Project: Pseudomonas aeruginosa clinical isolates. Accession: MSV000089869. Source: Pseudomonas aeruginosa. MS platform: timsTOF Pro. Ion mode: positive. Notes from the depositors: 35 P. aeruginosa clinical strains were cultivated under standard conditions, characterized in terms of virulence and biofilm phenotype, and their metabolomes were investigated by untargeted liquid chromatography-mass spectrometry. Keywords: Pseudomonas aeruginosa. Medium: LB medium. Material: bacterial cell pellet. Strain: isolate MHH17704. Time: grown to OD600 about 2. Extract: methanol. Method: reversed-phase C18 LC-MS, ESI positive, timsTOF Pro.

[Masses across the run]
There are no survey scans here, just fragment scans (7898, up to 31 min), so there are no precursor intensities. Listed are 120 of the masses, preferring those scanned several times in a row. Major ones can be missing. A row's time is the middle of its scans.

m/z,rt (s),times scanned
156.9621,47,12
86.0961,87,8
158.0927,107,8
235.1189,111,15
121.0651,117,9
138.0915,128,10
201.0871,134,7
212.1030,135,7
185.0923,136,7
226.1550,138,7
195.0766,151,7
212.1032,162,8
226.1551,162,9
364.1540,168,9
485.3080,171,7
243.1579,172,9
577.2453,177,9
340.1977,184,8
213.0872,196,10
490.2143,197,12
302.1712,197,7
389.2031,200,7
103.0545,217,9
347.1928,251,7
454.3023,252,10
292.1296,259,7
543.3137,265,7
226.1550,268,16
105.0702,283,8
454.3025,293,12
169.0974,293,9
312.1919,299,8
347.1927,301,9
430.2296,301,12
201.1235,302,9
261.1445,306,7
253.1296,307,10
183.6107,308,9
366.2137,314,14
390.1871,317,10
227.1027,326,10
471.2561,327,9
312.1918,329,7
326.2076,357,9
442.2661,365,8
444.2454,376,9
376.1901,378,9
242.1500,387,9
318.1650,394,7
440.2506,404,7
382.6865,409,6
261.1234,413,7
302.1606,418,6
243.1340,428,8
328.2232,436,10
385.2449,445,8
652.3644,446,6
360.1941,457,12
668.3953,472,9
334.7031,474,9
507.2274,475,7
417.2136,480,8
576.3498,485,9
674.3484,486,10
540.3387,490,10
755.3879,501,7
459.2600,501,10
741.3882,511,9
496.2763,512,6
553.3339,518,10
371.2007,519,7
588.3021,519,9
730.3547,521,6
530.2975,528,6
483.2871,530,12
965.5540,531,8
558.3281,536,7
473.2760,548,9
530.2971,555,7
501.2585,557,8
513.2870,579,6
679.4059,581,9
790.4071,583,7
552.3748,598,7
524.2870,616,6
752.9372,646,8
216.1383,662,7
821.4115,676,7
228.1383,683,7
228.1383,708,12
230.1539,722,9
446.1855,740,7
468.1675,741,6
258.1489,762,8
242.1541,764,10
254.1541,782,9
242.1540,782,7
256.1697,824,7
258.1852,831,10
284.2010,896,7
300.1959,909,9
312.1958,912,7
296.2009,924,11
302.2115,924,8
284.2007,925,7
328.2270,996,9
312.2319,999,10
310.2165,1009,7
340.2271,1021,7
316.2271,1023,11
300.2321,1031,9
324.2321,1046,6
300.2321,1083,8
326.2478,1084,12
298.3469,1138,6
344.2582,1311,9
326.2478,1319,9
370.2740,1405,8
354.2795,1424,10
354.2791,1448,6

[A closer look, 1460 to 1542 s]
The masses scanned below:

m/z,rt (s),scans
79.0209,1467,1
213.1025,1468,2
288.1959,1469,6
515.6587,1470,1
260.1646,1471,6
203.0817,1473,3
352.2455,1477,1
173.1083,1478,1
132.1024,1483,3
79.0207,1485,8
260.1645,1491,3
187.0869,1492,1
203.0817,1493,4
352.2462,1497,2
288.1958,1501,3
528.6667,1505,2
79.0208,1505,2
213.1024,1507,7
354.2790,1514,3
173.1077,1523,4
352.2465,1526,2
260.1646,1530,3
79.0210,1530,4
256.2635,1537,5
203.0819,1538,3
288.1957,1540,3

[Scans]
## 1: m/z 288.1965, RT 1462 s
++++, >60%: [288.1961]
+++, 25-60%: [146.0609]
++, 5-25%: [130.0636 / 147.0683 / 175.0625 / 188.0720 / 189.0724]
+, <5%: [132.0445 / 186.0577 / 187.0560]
No confident formula. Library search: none.

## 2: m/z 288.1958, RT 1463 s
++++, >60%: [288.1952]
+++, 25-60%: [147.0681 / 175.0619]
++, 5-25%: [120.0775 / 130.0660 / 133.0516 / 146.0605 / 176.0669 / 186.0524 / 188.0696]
Best ion formula, uncertain: C18H26NO2+. This spectrum alone may not be enough to confirm it.

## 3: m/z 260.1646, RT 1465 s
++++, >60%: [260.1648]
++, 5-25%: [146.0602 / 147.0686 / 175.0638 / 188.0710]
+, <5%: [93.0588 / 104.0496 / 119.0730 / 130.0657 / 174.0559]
[M+H]+ of C16H21NO2, probably 2-heptyl-3-hydroxy-4(1H)-Quinolone, CCCCCCCc1nc2ccccc2c(O)c1O. Likely class: Quinolines and derivatives.
Chance of each structure for C16H21NO2 [M+H]+: 2-heptyl-3-hydroxy-4(1H)-Quinolone, CCCCCCCc1nc2ccccc2c(O)c1O (0.70); none of these (0.30)
Peaks: 104.0496 C7H6N+; 130.0657 C9H8N+; 146.0602 C9H8NO+; 147.0686 C9H9NO+•; 174.0559 C10H8NO2+ loss of C6H14; 175.0638 C10H9NO2+•; 188.0710 C11H10NO2+ loss of C5H12; 260.1648 precursor

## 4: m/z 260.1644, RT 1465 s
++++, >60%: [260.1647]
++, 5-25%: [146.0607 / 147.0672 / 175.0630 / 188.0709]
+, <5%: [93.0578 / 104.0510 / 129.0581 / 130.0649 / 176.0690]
[M+H]+ of C16H21NO2; best candidate, uncertain: 2-heptyl-3-hydroxy-4(1H)-Quinolone, CCCCCCCc1nc2ccccc2c(O)c1O. Likely class: Quinolines and derivatives.
Chance of each structure for C16H21NO2 [M+H]+: 2-heptyl-3-hydroxy-4(1H)-Quinolone, CCCCCCCc1nc2ccccc2c(O)c1O (0.69); none of these (0.31)
Peaks: 93.0578 C6H7N+•; 129.0581 C9H7N+•; 130.0649 C9H8N+; 146.0607 C9H8NO+; 147.0672 C9H9NO+•; 175.0630 C10H9NO2+•; 188.0709 C11H10NO2+ loss of C5H12; 260.1647 precursor

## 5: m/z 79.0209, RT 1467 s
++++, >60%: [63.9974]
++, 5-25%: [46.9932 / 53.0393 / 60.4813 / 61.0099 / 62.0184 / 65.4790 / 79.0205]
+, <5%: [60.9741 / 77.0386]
[M+H]+ of C2H6OS, probably Dimethyl sulfoxide, C[S+](C)[O-].
Chance of each structure for C2H6OS [M+H]+: Dimethyl sulfoxide, C[S+](C)[O-] (0.78); none of these (0.22)
Peaks: 61.0099 C2H5S+ loss of H2O; 79.0205 precursor

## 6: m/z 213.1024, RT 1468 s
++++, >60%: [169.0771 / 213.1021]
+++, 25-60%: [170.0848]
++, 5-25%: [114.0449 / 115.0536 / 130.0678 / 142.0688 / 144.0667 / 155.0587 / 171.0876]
[M+H]+ of C13H12N2O; a weak lead is Harmine, COc1ccc2c(c1)[nH]c1c(C)nccc12 or something close to it.
Chance of each structure for C13H12N2O [M+H]+: Harmine, COc1ccc2c(c1)[nH]c1c(C)nccc12 (0.43); 6-Methoxyharman, COc1ccc2[nH]c3c(C)nccc3c2c1 (0.05); none of these (0.52)
Peaks: 115.0536 C9H7+ loss of C4H6N2O; 169.0771 C11H9N2+ loss of C2H4O; 170.0848 C11H10N2+•; 213.1021 precursor

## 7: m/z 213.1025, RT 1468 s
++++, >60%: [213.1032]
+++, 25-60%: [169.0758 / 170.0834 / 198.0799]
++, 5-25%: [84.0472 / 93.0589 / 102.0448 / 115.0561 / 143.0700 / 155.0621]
[M+H]+ of C13H12N2O; a weak lead is Harmine, COc1ccc2c(c1)[nH]c1c(C)nccc12 or something close to it. This scan alone may not settle the call.
Chance of each structure for C13H12N2O [M+H]+: Harmine, COc1ccc2c(c1)[nH]c1c(C)nccc12 (0.39); 6-Methoxyharman, COc1ccc2[nH]c3c(C)nccc3c2c1 (0.05); none of these (0.56)
Peaks: 169.0758 C11H9N2+ loss of C2H4O; 170.0834 C11H10N2+•; 198.0799 C12H10N2O+•; 213.1032 precursor

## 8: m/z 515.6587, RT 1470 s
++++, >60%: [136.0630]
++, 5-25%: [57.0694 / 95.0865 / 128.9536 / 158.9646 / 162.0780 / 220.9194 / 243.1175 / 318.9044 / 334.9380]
Low-mass fragments fit 162.0780 C7H8N5+, 57.0694 C4H9+. No confident formula. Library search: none.

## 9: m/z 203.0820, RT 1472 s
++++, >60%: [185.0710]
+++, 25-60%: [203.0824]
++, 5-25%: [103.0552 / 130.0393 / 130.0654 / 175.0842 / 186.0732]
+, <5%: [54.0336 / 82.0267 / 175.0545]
[M+H]+ of C11H10N2O2, probably Vasicinone, O=c1c2ccccc2nc2n1CCC2O. This scan alone may not settle the call.
Chance of each structure for C11H10N2O2 [M+H]+: Vasicinone, O=c1c2ccccc2nc2n1CCC2O (0.78); none of these (0.22)
Peaks: 54.0336 C3H4N+; 103.0552 C8H7+; 130.0654 C9H8N+ loss of C2H3NO2; 185.0710 C11H9N2O+ loss of H2O; 203.0824 precursor

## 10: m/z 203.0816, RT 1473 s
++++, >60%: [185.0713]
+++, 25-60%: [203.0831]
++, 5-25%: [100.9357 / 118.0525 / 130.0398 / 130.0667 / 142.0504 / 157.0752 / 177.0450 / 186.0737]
[M+H]+ of C11H10N2O2, probably Vasicinone, O=c1c2ccccc2nc2n1CCC2O.
Chance of each structure for C11H10N2O2 [M+H]+: Vasicinone, O=c1c2ccccc2nc2n1CCC2O (0.84); none of these (0.16)
Peaks: 118.0525 C7H6N2+•; 185.0713 C11H9N2O+ loss of H2O; 203.0831 precursor

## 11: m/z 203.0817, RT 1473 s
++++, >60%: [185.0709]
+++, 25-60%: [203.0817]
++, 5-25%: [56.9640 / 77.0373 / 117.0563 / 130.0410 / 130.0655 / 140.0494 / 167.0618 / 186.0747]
[M+H]+ of C11H10N2O2, probably Vasicinone, O=c1c2ccccc2nc2n1CCC2O. Likely class: Diazanaphthalenes. This scan alone may not settle the call.
Chance of each structure for C11H10N2O2 [M+H]+: Vasicinone, O=c1c2ccccc2nc2n1CCC2O (0.81); none of these (0.19)
Peaks: 130.0655 C9H8N+ loss of C2H3NO2; 140.0494 C10H6N+ loss of CH5NO2; 185.0709 C11H9N2O+ loss of H2O; 203.0817 precursor

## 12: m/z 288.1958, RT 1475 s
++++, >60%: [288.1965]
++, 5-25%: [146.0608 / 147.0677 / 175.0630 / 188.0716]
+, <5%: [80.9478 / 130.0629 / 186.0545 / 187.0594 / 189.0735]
Best ion formula, uncertain: C18H26NO2+. This spectrum alone may not be enough to confirm it.
Peaks: 146.0608 C9H8NO+; 147.0677 C9H9NO+•; 175.0630 C10H9NO2+•; 188.0716 C11H10NO2+; 288.1965 precursor

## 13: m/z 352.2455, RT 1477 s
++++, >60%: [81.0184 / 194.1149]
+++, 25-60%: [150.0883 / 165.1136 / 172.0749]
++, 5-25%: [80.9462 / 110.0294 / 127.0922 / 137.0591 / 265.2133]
Likely formula C18H35NO4 ([M+Na]+, ion C18H35NNaO4+). This scan alone may not settle the call.
Chance of each structure for C18H35NO4 [M+Na]+: CCCCCCCCC1OOC(CCCCCCCC(N)=O)O1 (in silico) (0.14); none of these (0.86)
Peaks: 137.0591 C8H9O2+; 150.0883 C7H13NNaO+; 194.1149 C9H17NNaO2+; 265.2133 C15H30NaO2+ loss of C3H5NO2

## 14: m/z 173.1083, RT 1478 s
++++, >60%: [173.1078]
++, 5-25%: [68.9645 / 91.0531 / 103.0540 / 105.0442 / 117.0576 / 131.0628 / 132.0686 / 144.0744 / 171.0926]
Losses from the precursor: C3H6 to 131.0628. Low-mass fragments fit 171.0926 C11H11N2+, 103.0540 C8H7+. No confident formula. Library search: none.

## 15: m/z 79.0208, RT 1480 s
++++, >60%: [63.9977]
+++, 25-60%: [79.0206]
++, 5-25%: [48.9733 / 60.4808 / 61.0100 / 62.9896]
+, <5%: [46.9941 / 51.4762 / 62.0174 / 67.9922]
[M+H]+ of C2H6OS, probably Dimethyl sulfoxide, C[S+](C)[O-].
Chance of each structure for C2H6OS [M+H]+: Dimethyl sulfoxide, C[S+](C)[O-] (0.78); none of these (0.22)
Peaks: 46.9941 CH3S+ loss of CH4O; 61.0100 C2H5S+ loss of H2O; 62.9896 CH3OS+ loss of CH4; 79.0206 precursor

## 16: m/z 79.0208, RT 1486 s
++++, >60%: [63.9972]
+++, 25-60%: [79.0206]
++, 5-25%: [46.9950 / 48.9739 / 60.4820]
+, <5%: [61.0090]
[M+H]+ of C2H6OS, probably Dimethyl sulfoxide, C[S+](C)[O-].
Chance of each structure for C2H6OS [M+H]+: Dimethyl sulfoxide, C[S+](C)[O-] (0.78); none of these (0.22)
Peaks: 46.9950 CH3S+ loss of CH4O; 48.9739 HOS+ loss of C2H6; 79.0206 precursor

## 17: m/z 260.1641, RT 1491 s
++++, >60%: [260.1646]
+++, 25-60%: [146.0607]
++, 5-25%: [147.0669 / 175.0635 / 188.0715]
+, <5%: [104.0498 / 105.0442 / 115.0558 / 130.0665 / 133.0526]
[M+H]+ of C16H21NO2; best candidate, uncertain: 2-heptyl-3-hydroxy-4(1H)-Quinolone, CCCCCCCc1nc2ccccc2c(O)c1O. This scan alone may not settle the call.
Chance of each structure for C16H21NO2 [M+H]+: 2-heptyl-3-hydroxy-4(1H)-Quinolone, CCCCCCCc1nc2ccccc2c(O)c1O (0.53); none of these (0.47)
Peaks: 104.0498 C7H6N+; 146.0607 C9H8NO+; 175.0635 C10H9NO2+•; 188.0715 C11H10NO2+ loss of C5H12; 260.1646 precursor

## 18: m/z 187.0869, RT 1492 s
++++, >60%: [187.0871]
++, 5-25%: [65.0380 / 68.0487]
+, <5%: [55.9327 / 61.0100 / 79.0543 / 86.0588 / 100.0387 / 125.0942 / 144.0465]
Likely formula C11H10N2O ([M+H]+, ion C11H11N2O+). This scan alone may not settle the call.
Chance of each structure for C11H10N2O [M+H]+: Deoxyvasicinone, O=c1c2ccccc2nc2n1CCC2 (0.21); 2-(2-benzofuranyl)-4,5-dihydro-1H-imidazole, c1ccc2oc(C3=NCCN3)cc2c1 (0.06); none of these (0.73)
Peaks: 65.0380 C5H5+; 68.0487 C4H6N+; 79.0543 C6H7+; 187.0871 precursor

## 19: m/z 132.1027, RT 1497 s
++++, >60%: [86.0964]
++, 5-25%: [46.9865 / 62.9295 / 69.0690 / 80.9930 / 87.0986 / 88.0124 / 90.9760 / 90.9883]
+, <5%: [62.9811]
Losses from the precursor: CH2O2 to 86.0964. Low-mass fragments fit 86.0964 C5H12N+. Often a marker: 86.0964 (leucine or isoleucine immonium); isomers are possible. No confident formula. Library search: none.

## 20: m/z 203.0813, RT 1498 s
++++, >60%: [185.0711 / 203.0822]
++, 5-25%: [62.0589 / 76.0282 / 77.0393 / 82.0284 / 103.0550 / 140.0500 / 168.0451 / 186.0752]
Likely Vasicinone, O=c1c2ccccc2nc2n1CCC2O or a close isomer (C11H10N2O2, [M+H]+).
Chance of each structure for C11H10N2O2 [M+H]+: Vasicinone, O=c1c2ccccc2nc2n1CCC2O (0.42); none of these (0.58)
Peaks: 77.0393 C6H5+; 82.0284 C4H4NO+; 103.0550 C8H7+; 140.0500 C10H6N+ loss of CH5NO2; 168.0451 C11H6NO+ loss of H2O + NH3; 185.0711 C11H9N2O+ loss of H2O; 203.0822 precursor

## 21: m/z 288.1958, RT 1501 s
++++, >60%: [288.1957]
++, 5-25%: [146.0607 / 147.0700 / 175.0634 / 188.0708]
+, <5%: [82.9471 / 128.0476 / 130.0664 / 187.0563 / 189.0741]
Best ion formula, uncertain: C18H26NO2+. This spectrum alone may not be enough to confirm it.
Peaks: 146.0607 C9H8NO+; 175.0634 C10H9NO2+•; 188.0708 C11H10NO2+; 288.1957 precursor

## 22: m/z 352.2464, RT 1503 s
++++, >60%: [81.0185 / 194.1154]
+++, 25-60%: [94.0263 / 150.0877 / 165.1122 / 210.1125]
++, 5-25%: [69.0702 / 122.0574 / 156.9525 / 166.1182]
Likely formula C18H35NO4 ([M+Na]+, ion C18H35NNaO4+).
Chance of each structure for C18H35NO4 [M+Na]+: CCCCCCCCC1OOC(CCCCCCCC(N)=O)O1 (in silico) (0.19); none of these (0.81)
Peaks: 69.0702 C5H9+; 94.0263 C3H5NNaO+; 122.0574 C5H9NNaO+; 165.1122 C7H17O4+; 194.1154 C9H17NNaO2+

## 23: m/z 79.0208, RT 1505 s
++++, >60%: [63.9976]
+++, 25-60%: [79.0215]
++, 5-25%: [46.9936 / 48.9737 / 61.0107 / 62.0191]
[M+H]+ of C2H6OS, probably Dimethyl sulfoxide, C[S+](C)[O-].
Chance of each structure for C2H6OS [M+H]+: Dimethyl sulfoxide, C[S+](C)[O-] (0.78); none of these (0.22)
Peaks: 48.9737 HOS+ loss of C2H6; 61.0107 C2H5S+ loss of H2O; 79.0215 precursor

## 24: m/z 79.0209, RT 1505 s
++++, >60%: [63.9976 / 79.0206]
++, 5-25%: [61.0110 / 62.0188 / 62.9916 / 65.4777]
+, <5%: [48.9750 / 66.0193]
[M+H]+ of C2H6OS, probably Dimethyl sulfoxide, C[S+](C)[O-].
Chance of each structure for C2H6OS [M+H]+: Dimethyl sulfoxide, C[S+](C)[O-] (0.78); none of these (0.22)
Peaks: 61.0110 C2H5S+ loss of H2O; 79.0206 precursor

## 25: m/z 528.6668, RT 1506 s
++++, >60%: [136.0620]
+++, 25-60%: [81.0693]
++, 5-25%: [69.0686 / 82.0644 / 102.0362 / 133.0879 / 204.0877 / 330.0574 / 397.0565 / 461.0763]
Low-mass fragments fit 136.0620 C5H6N5+. Often a marker: 136.0620 (protonated adenine); isomers are possible. No confident formula. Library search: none.

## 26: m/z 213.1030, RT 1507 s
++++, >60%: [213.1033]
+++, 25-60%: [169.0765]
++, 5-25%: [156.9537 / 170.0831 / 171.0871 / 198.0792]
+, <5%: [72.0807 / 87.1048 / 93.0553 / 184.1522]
Ion formula C13H13N2O+; adduct and structure open. This scan alone may not settle the call.

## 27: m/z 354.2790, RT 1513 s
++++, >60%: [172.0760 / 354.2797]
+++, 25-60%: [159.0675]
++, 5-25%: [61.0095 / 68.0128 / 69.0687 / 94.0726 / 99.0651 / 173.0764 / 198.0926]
Likely formula C24H35NO ([M+H]+, ion C24H36NO+).

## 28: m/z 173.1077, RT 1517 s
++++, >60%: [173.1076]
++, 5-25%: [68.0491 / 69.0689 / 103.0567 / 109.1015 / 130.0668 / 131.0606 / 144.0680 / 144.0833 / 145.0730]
Best ion formula, uncertain: C11H13N2+.

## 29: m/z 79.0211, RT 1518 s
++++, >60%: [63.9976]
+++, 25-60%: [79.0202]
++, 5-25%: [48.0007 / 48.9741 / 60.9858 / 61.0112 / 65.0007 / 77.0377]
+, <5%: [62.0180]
[M+H]+ of C2H6OS, probably Dimethyl sulfoxide, C[S+](C)[O-].
Chance of each structure for C2H6OS [M+H]+: Dimethyl sulfoxide, C[S+](C)[O-] (0.76); none of these (0.24)
Peaks: 48.9741 HOS+ loss of C2H6; 61.0112 C2H5S+ loss of H2O

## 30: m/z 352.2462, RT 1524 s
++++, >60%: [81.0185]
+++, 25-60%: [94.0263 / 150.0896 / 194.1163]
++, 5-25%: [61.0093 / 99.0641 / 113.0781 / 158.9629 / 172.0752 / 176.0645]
Likely formula C18H35NO4 ([M+Na]+, ion C18H35NNaO4+). This scan alone may not settle the call.
Chance of each structure for C18H35NO4 [M+Na]+: CCCCCCCCC1OOC(CCCCCCCC(N)=O)O1 (in silico) (0.14); none of these (0.86)
Peaks: 94.0263 C3H5NNaO+; 150.0896 C7H13NNaO+; 194.1163 C9H17NNaO2+

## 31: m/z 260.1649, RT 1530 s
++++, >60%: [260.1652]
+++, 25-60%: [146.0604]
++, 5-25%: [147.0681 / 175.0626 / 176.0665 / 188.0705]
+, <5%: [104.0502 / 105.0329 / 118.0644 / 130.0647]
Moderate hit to 2-heptyl-3-hydroxy-4(1H)-Quinolone, CCCCCCCc1[nH]c2ccccc2c(=O)c1O; C16H21NO2 as [M+H]+. The formula is firmer than the structure.
Peaks: 104.0502 C7H6N+; 118.0644 C8H8N+; 130.0647 C9H8N+; 146.0604 C9H8NO+; 147.0681 C9H9NO+•; 175.0626 C10H9NO2+•; 188.0705 C11H10NO2+ loss of C5H12; 260.1652 precursor

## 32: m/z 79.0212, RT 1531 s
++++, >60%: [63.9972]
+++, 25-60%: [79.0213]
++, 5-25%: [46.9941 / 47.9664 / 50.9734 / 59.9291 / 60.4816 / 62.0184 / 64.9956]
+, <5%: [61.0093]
[M+H]+ of C2H6OS, probably Dimethyl sulfoxide, C[S+](C)[O-].
Chance of each structure for C2H6OS [M+H]+: Dimethyl sulfoxide, C[S+](C)[O-] (0.76); none of these (0.24)

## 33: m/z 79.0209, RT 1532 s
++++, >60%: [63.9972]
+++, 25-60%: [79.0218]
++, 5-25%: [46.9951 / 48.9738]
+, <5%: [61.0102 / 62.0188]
[M+H]+ of C2H6OS, probably Dimethyl sulfoxide, C[S+](C)[O-].
Chance of each structure for C2H6OS [M+H]+: Dimethyl sulfoxide, C[S+](C)[O-] (0.78); none of these (0.22)
Peaks: 46.9951 CH3S+ loss of CH4O; 48.9738 HOS+ loss of C2H6; 79.0218 precursor

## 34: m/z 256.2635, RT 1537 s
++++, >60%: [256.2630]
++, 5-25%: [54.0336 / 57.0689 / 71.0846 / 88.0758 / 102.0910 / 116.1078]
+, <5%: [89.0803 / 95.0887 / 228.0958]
Likely Palmitamide, CCCCCCCCCCCCCCCC(N)=O or a close isomer (C16H33NO, [M+H]+).

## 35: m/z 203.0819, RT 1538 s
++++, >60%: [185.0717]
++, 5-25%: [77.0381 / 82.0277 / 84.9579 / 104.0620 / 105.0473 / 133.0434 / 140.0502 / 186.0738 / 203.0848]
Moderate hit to Vasicinone, O=c1c2ccccc2nc2n1CCC2O; C11H10N2O2 as [M+H]+. The formula is firmer than the structure. Class: Diazanaphthalenes.
Peaks: 140.0502 C10H6N+ loss of CH5NO2; 185.0717 C11H9N2O+ loss of H2O

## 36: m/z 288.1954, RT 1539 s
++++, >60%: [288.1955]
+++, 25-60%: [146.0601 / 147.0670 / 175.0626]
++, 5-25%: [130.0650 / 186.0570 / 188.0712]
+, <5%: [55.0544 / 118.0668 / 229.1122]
Ion formula C18H26NO2+; adduct and structure open. Likely class: Quinolines and derivatives.
Peaks: 55.0544 C4H7+; 130.0650 C9H8N+; 146.0601 C9H8NO+; 175.0626 C10H9NO2+•; 188.0712 C11H10NO2+; 288.1955 precursor

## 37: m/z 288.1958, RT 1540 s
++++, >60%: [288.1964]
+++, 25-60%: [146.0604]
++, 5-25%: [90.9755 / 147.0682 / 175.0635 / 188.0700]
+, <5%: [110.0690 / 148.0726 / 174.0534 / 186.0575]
Ion formula C18H26NO2+; adduct and structure open.
Peaks: 146.0604 C9H8NO+; 147.0682 C9H9NO+•; 175.0635 C10H9NO2+•; 188.0700 C11H10NO2+; 288.1964 precursor

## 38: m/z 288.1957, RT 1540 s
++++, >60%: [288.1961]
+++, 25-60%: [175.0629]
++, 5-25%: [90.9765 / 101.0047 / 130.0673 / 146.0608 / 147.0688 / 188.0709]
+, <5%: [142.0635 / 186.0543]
Best ion formula, uncertain: C18H26NO2+. This spectrum alone may not be enough to confirm it.
Peaks: 146.0608 C9H8NO+; 147.0688 C9H9NO+•; 175.0629 C10H9NO2+•; 188.0709 C11H10NO2+; 288.1961 precursor

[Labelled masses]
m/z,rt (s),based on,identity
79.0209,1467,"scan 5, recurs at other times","likely Dimethyl sulfoxide, C2H6OS [M+H]+, usually a lab contaminant (perhaps background, or a peak's tail)"
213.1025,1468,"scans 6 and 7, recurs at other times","tentatively Harmine or an isomer, C13H12N2O [M+H]+ (perhaps background, or a peak's tail)"
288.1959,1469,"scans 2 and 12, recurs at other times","tentatively C18H26NO2+ (perhaps background, or a peak's tail)"
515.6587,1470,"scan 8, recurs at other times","unassigned (perhaps background, or a peak's tail)"
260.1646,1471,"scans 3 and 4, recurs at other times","likely 2-heptyl-3-hydroxy-4(1H)-Quinolone, C16H21NO2 [M+H]+ (perhaps background, or a peak's tail)"
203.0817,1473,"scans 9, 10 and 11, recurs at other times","likely Vasicinone, C11H10N2O2 [M+H]+ (perhaps background, or a peak's tail)"
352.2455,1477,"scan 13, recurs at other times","probably C18H35NO4 [M+Na]+ (perhaps background, or a peak's tail)"
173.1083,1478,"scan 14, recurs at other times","unassigned (perhaps background, or a peak's tail)"
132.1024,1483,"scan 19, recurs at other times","unassigned (perhaps background, or a peak's tail)"
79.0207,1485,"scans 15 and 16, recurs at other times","likely Dimethyl sulfoxide, C2H6OS [M+H]+, usually a lab contaminant (perhaps background, or a peak's tail)"
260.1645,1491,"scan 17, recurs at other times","tentatively 2-heptyl-3-hydroxy-4(1H)-Quinolone, C16H21NO2 [M+H]+ (perhaps background, or a peak's tail)"
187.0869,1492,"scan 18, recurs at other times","probably C11H10N2O [M+H]+ (perhaps background, or a peak's tail)"
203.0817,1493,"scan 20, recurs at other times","likely Vasicinone or an isomer, C11H10N2O2 [M+H]+ (perhaps background, or a peak's tail)"
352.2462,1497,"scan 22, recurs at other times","probably C18H35NO4 [M+Na]+ (perhaps background, or a peak's tail)"
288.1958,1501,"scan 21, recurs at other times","tentatively C18H26NO2+ (perhaps background, or a peak's tail)"
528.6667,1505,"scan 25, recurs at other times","unassigned (perhaps background, or a peak's tail)"
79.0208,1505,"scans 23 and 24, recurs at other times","likely Dimethyl sulfoxide, C2H6OS [M+H]+, usually a lab contaminant (perhaps background, or a peak's tail)"
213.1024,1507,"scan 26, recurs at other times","probably C13H13N2O+ (perhaps background, or a peak's tail)"
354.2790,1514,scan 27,probably C24H35NO [M+H]+
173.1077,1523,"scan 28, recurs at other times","tentatively C11H13N2+ (perhaps background, or a peak's tail)"
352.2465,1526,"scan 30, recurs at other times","probably C18H35NO4 [M+Na]+ (perhaps background, or a peak's tail)"
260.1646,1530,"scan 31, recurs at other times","tentatively 2-heptyl-3-hydroxy-4(1H)-Quinolone or an isomer, C16H21NO2 [M+H]+ (perhaps background, or a peak's tail)"
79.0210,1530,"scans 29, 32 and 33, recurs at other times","likely Dimethyl sulfoxide, C2H6OS [M+H]+, usually a lab contaminant (perhaps background, or a peak's tail)"
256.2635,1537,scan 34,"likely Palmitamide or an isomer, C16H33NO [M+H]+, usually a lab contaminant"
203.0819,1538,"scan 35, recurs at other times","tentatively Vasicinone or an isomer, C11H10N2O2 [M+H]+ (perhaps background, or a peak's tail)"
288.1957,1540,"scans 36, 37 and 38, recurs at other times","C18H26NO2+ (perhaps background, or a peak's tail)"